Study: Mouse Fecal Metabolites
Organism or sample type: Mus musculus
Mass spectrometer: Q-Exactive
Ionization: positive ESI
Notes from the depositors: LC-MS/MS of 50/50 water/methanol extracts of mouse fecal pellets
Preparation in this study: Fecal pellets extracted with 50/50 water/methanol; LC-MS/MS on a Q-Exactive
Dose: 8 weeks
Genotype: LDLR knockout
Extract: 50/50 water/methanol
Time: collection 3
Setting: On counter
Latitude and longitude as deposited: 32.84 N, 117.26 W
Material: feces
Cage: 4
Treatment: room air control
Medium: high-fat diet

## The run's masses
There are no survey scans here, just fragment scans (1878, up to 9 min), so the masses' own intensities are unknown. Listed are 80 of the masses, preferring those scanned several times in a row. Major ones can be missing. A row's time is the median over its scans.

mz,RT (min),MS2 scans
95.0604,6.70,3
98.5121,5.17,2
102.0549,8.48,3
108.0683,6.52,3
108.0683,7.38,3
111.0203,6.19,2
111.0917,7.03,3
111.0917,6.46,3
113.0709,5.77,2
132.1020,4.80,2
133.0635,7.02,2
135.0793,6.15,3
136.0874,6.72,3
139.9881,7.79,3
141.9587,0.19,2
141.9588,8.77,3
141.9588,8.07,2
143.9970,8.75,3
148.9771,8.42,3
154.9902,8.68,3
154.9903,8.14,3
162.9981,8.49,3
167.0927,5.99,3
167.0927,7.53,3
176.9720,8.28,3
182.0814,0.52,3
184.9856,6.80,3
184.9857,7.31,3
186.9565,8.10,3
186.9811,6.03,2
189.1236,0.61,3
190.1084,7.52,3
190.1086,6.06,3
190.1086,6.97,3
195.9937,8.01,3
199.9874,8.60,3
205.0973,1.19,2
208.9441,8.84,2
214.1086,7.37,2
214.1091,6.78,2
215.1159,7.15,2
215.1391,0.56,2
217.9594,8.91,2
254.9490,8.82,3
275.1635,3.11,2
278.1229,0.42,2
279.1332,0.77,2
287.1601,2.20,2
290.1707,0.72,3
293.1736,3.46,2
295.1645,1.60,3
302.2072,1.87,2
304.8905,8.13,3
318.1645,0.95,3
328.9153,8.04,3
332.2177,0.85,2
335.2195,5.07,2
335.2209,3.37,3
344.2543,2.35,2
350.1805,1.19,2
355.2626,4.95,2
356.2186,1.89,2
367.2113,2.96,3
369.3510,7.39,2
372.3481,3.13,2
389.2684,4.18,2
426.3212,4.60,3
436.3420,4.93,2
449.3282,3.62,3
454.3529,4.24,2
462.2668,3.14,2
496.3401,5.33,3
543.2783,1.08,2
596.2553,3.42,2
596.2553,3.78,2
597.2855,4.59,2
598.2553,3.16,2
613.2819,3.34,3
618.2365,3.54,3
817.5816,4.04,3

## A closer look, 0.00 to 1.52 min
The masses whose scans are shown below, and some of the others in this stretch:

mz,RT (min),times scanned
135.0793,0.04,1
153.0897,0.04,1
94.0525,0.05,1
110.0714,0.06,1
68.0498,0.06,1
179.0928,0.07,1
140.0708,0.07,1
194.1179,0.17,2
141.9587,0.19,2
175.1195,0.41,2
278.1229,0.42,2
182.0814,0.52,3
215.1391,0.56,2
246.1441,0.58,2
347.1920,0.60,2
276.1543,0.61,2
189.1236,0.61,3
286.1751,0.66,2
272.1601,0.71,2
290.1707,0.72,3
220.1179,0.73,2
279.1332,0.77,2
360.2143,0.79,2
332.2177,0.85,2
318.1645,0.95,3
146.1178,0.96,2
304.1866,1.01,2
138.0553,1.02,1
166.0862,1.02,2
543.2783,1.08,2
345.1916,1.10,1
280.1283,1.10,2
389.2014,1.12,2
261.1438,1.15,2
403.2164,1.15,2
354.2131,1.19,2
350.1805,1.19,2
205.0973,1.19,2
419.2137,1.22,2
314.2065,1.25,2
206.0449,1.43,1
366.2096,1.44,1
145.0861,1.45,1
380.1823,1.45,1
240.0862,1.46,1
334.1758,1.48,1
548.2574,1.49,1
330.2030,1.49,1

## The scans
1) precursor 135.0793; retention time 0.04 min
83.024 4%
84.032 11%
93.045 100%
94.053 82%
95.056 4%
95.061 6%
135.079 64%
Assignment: Ion formula probably C9H11O+. This scan alone may not settle the call. Some main peaks are unassigned, so the spectrum may be mixed.

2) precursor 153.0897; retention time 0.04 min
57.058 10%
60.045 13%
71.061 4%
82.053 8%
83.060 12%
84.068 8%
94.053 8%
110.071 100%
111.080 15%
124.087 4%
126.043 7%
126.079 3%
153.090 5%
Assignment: Ion formula probably C9H13O2+. This scan alone may not settle the call.

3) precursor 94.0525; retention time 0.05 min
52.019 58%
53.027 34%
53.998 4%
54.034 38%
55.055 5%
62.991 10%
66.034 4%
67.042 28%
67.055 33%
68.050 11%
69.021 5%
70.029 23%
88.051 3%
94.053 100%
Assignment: Losses from the precursor: HCN to 67.042. Fragments with one fitting formula: 66.034 C4H4N+, 54.034 C3H4N+, 52.019 C3H2N+.

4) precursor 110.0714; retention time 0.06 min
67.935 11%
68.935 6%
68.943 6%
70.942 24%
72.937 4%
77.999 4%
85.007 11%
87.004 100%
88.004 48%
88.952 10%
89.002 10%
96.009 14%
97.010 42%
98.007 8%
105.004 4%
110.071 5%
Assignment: The ion is C5H8N3+. This scan alone may not settle the call. Some main peaks are unassigned, so the spectrum may be mixed.

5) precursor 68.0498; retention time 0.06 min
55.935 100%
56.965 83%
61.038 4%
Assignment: Ion formula probably C4H6N+. May be an in-source fragment. Some main peaks are unassigned, so the spectrum may be mixed.

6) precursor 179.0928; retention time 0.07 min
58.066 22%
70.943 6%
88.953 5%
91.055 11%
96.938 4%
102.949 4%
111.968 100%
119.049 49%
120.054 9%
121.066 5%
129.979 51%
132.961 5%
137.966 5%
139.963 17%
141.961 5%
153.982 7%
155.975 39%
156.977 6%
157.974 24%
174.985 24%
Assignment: Ion formula probably C8H11N4O+. This scan alone may not settle the call. Some main peaks are unassigned, so the spectrum may be mixed.

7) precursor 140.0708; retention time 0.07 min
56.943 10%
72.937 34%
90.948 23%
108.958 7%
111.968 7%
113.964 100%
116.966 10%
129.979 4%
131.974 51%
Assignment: Likely inorganic or metal-containing ion. (p = 0.80)

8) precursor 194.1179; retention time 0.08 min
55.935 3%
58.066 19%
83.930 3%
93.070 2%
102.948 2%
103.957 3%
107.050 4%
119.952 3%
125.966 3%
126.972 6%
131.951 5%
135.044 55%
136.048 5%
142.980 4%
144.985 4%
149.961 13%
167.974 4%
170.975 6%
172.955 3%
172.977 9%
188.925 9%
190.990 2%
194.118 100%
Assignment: Ion formula probably C11H16NO2+. (p = 0.66).
Ranked candidates for C11H16NO2 [M]+: (3-carboxyphenyl)methyl-trimethylazanium, C[N+](C)(C)Cc1cccc(C(=O)O)c1 0.31; (4-carboxyphenyl)methyl-trimethylazanium, C[N+](C)(C)Cc1ccc(C(=O)O)cc1 0.05; not listed 0.64
Peak assignments: 58.066: C3H8N+; 107.050: C7H7O+; 135.044: C8H7O2+; 194.118: C11H16NO2+ (precursor)

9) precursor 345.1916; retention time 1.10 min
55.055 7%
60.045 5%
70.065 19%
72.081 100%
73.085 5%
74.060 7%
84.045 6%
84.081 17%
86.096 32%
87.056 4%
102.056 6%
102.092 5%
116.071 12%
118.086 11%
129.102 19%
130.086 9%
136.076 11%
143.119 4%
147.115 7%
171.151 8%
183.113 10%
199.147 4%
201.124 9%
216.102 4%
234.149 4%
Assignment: Candidate ion formulas, none certain: C18H25N4O3+, score 0.24. Fragments with one fitting formula: 118.086 C5H12NO2+, 116.071 C5H10NO2+, 102.056 C4H8NO2+, 86.096 C5H12N+, 84.081 C5H10N+, 84.045 C4H6NO+, 74.060 C3H8NO+, 72.081 C4H10N+, 70.065 C4H8N+, 55.055 C4H7+. Often a marker: 86.096 (leucine or isoleucine immonium), 84.081 (lysine or pipecolate immonium), 70.065 (proline immonium); isomers are possible.

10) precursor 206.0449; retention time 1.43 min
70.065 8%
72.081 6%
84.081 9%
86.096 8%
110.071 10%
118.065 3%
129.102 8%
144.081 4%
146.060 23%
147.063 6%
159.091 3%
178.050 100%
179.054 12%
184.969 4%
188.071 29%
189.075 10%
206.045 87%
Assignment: Likely xanthurenic acid, O=C(O)c1cc(O)c2cccc(O)c2n1 (C10H7NO4, [M+H]+). (p = 0.73). Likely class: Quinolines and derivatives.
Ranked candidates for C10H7NO4 [M+H]+: xanthurenic acid, O=C(O)c1cc(O)c2cccc(O)c2n1 0.73; not listed 0.27
Peak assignments: 178.050: C9H8NO3+; 206.045: C10H8NO4+ (precursor)

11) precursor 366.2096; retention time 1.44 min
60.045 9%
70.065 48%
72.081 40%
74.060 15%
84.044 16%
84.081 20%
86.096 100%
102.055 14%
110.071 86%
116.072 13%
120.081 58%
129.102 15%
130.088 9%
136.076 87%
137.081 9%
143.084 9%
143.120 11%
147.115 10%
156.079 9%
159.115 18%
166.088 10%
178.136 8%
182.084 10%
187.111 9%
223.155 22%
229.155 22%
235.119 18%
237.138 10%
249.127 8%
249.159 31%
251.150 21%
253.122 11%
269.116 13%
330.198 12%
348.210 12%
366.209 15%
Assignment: Fragments with one fitting formula: 120.081 C8H10N+, 102.055 C4H8NO2+, 86.096 C5H12N+, 84.081 C5H10N+, 84.044 C4H6NO+, 74.060 C3H8NO+, 72.081 C4H10N+, 70.065 C4H8N+, 60.045 C2H6NO+. Often a marker: 120.081 (phenylalanine immonium), 86.096 (leucine or isoleucine immonium), 84.081 (lysine or pipecolate immonium); isomers are possible.

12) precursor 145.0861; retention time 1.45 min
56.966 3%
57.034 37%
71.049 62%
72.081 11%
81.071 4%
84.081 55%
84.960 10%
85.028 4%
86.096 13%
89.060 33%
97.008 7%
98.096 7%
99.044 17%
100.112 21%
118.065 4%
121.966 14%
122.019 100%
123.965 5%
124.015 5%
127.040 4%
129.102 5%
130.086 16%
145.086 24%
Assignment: Losses from the precursor: C2H6O to 99.044. Fragments with one fitting formula: 89.060 C4H9O2+, 84.081 C5H10N+, 72.081 C4H10N+, 57.034 C3H5O+. Often a marker: 89.060 (polyethylene glycol unit), 84.081 (lysine or pipecolate immonium); isomers are possible.

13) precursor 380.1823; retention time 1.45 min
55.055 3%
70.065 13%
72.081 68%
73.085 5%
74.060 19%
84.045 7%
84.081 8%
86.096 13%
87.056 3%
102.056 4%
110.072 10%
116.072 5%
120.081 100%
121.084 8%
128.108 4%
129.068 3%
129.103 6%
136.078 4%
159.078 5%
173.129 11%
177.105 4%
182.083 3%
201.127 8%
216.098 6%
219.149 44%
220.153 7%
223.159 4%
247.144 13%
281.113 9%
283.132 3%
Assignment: [M+H]+ of C18H25N3O6; probably Val-Phe-Asp, CC(C)C(N)C(=O)NC(Cc1ccccc1)C(=O)NC(CC(=O)O)C(=O)O or a near isomer. (p = 0.71). Likely class: Polypeptides.
Peak assignments: 70.065: C4H8N+; 72.081: C4H10N+; 74.060: C3H8NO+; 84.045: C4H6NO+; 84.081: C5H10N+; 86.096: C5H12N+; 110.072: C5H8N3+; 116.072: C5H10NO2+; 120.081: C8H10N+; 129.103: C6H13N2O+; 173.129: C8H17N2O2+; 201.127: C14H17O+; 216.098: C8H14N3O4+; 219.149: C13H19N2O+; 247.144: C14H19N2O2+; 281.113: C13H17N2O5+

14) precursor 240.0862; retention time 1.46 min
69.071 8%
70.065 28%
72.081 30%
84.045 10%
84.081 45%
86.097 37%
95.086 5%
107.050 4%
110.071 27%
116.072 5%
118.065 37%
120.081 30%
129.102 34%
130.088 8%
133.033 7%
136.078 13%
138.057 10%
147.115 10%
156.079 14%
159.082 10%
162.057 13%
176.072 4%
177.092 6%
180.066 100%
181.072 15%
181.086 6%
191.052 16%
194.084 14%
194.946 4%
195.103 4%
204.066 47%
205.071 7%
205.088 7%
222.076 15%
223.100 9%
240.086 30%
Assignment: C11H14NO5+; most likely C11H13NO5 as [M+H]+. No structure assigned. (p = 0.77).
Ranked candidates for C11H13NO5 [M+H]+: CC(=O)NC(C(=O)O)C(O)c1ccc(O)cc1 (in silico) 0.06; 3-[5-acetyl-4-(carboxymethyl)-1H-pyrrol-3-yl]propanoic acid, CC(=O)c1[nH]cc(CCC(=O)O)c1CC(=O)O 0.05; not listed 0.89
Peak assignments: 69.071: C5H9+; 70.065: C4H8N+; 72.081: C4H10N+; 84.045: C4H6NO+; 84.081: C5H10N+; 95.086: C7H11+; 107.050: C7H7O+; 116.072: C5H10NO2+; 118.065: C8H8N+; 120.081: C8H10N+; 180.066: C9H10NO3+; 181.086: C10H13O3+; 204.066: C11H10NO3+; 222.076: C11H12NO4+; 240.086: C11H14NO5+ (precursor)

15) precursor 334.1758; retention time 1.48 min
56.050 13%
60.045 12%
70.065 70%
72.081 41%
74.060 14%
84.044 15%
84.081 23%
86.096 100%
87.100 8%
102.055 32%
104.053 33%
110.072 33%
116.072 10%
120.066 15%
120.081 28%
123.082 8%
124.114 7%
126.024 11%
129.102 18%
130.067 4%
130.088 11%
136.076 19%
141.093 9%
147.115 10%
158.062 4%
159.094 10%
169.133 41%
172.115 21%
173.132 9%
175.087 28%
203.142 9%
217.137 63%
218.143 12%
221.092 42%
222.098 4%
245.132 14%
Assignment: C14H28N3O4S+; most likely C14H27N3O4S as [M+H]+. No structure assigned. (p = 0.75).
Peak assignments: 56.050: C3H6N+; 60.045: C2H6NO+; 70.065: C4H8N+; 72.081: C4H10N+; 74.060: C3H8NO+; 84.044: C4H6NO+; 84.081: C5H10N+; 86.096: C5H12N+; 102.055: C4H8NO2+; 104.053: C4H10NS+; 110.072: C5H8N3+; 120.066: C4H10NO3+; 120.081: C8H10N+; 126.024: C5H6N2S+•; 129.102: C6H13N2O+; 136.076: C8H10NO+; 169.133: C9H17N2O+; 172.115: C9H18NS+; 173.132: C13H17+; 175.087: C10H11N2O+; 217.137: C10H21N2OS+; 245.132: C11H21N2O2S+

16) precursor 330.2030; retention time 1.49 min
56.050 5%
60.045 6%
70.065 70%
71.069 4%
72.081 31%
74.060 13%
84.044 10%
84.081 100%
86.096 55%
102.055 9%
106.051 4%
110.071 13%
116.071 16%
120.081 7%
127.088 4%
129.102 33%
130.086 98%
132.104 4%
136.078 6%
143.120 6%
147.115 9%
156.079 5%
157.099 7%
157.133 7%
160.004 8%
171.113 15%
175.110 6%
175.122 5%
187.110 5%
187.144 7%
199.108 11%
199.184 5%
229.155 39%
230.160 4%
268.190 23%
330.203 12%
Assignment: C15H28N3O5+; most likely C15H27N3O5 as [M+H]+. No structure assigned. (p = 0.86).
Peak assignments: 56.050: C3H6N+; 60.045: C2H6NO+; 70.065: C4H8N+; 72.081: C4H10N+; 74.060: C3H8NO+; 84.044: C4H6NO+; 84.081: C5H10N+; 86.096: C5H12N+; 102.055: C4H8NO2+; 106.051: C3H8NO3+; 110.071: C5H8N3+; 116.071: C5H10NO2+; 120.081: C8H10N+; 129.102: C6H13N2O+; 130.086: C6H12NO2+; 157.133: C8H17N2O+; 171.113: C8H15N2O2+; 187.110: C13H15O+; 187.144: C9H19N2O2+; 199.108: C9H15N2O3+; 229.155: C11H21N2O3+; 330.203: C15H28N3O5+ (precursor)

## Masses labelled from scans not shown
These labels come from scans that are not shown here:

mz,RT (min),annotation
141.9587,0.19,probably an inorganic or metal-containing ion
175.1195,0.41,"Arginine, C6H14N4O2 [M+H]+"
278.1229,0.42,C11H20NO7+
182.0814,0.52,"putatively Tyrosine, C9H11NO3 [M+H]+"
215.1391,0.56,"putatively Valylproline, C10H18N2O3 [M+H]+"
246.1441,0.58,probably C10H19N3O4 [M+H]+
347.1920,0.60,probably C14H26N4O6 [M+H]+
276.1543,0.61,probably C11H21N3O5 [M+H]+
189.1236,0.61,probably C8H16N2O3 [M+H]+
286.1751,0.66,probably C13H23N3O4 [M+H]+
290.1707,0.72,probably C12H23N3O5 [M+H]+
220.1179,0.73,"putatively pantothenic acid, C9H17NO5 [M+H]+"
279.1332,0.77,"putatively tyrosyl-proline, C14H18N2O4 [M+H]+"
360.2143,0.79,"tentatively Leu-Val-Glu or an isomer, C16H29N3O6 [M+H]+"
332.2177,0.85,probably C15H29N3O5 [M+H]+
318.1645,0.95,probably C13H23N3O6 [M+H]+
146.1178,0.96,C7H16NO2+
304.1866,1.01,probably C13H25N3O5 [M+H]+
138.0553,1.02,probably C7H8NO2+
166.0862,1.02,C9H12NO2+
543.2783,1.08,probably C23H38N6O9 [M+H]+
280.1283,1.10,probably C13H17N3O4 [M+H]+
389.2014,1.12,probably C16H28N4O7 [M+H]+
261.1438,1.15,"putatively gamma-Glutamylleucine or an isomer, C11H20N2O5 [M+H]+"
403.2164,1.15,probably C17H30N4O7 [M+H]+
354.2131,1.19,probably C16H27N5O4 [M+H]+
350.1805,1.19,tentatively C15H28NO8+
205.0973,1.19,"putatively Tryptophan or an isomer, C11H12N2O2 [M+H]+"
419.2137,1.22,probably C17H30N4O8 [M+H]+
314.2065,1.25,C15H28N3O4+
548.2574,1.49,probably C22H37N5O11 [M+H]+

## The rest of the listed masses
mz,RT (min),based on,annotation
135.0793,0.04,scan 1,tentatively C9H11O+ (the spectrum may be mixed)
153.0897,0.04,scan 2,tentatively C9H13O2+
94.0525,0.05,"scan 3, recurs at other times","unassigned (perhaps background, or a peak's tail)"
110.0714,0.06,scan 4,probably C5H8N3+ (the spectrum may be mixed)
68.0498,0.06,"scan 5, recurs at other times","tentatively C4H6N+ (the spectrum may be mixed) (perhaps background, or a peak's tail)"
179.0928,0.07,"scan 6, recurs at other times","tentatively C8H11N4O+ (the spectrum may be mixed) (perhaps background, or a peak's tail)"
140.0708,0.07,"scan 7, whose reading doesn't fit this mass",unassigned
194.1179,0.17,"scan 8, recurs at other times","tentatively C11H16NO2+ (perhaps background, or a peak's tail)"
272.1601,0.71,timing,probably [M+H-H2O]+ of the molecule that gives 290.1707 (C12H23N3O5)
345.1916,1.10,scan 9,unassigned
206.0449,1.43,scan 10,"likely xanthurenic acid, C10H7NO4 [M+H]+"
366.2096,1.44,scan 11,unassigned
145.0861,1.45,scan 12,unassigned
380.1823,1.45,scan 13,"likely Val-Phe-Asp or an isomer, C18H25N3O6 [M+H]+"
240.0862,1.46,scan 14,probably C11H13NO5 [M+H]+
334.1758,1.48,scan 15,probably C14H27N3O4S [M+H]+
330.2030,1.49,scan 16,probably C15H27N3O5 [M+H]+

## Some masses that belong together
- At 0.72 min, 2 masses probably come from one molecule, C12H23N3O5: 290.1707 [M+H]+ and 272.1601 [M+H-H2O]+.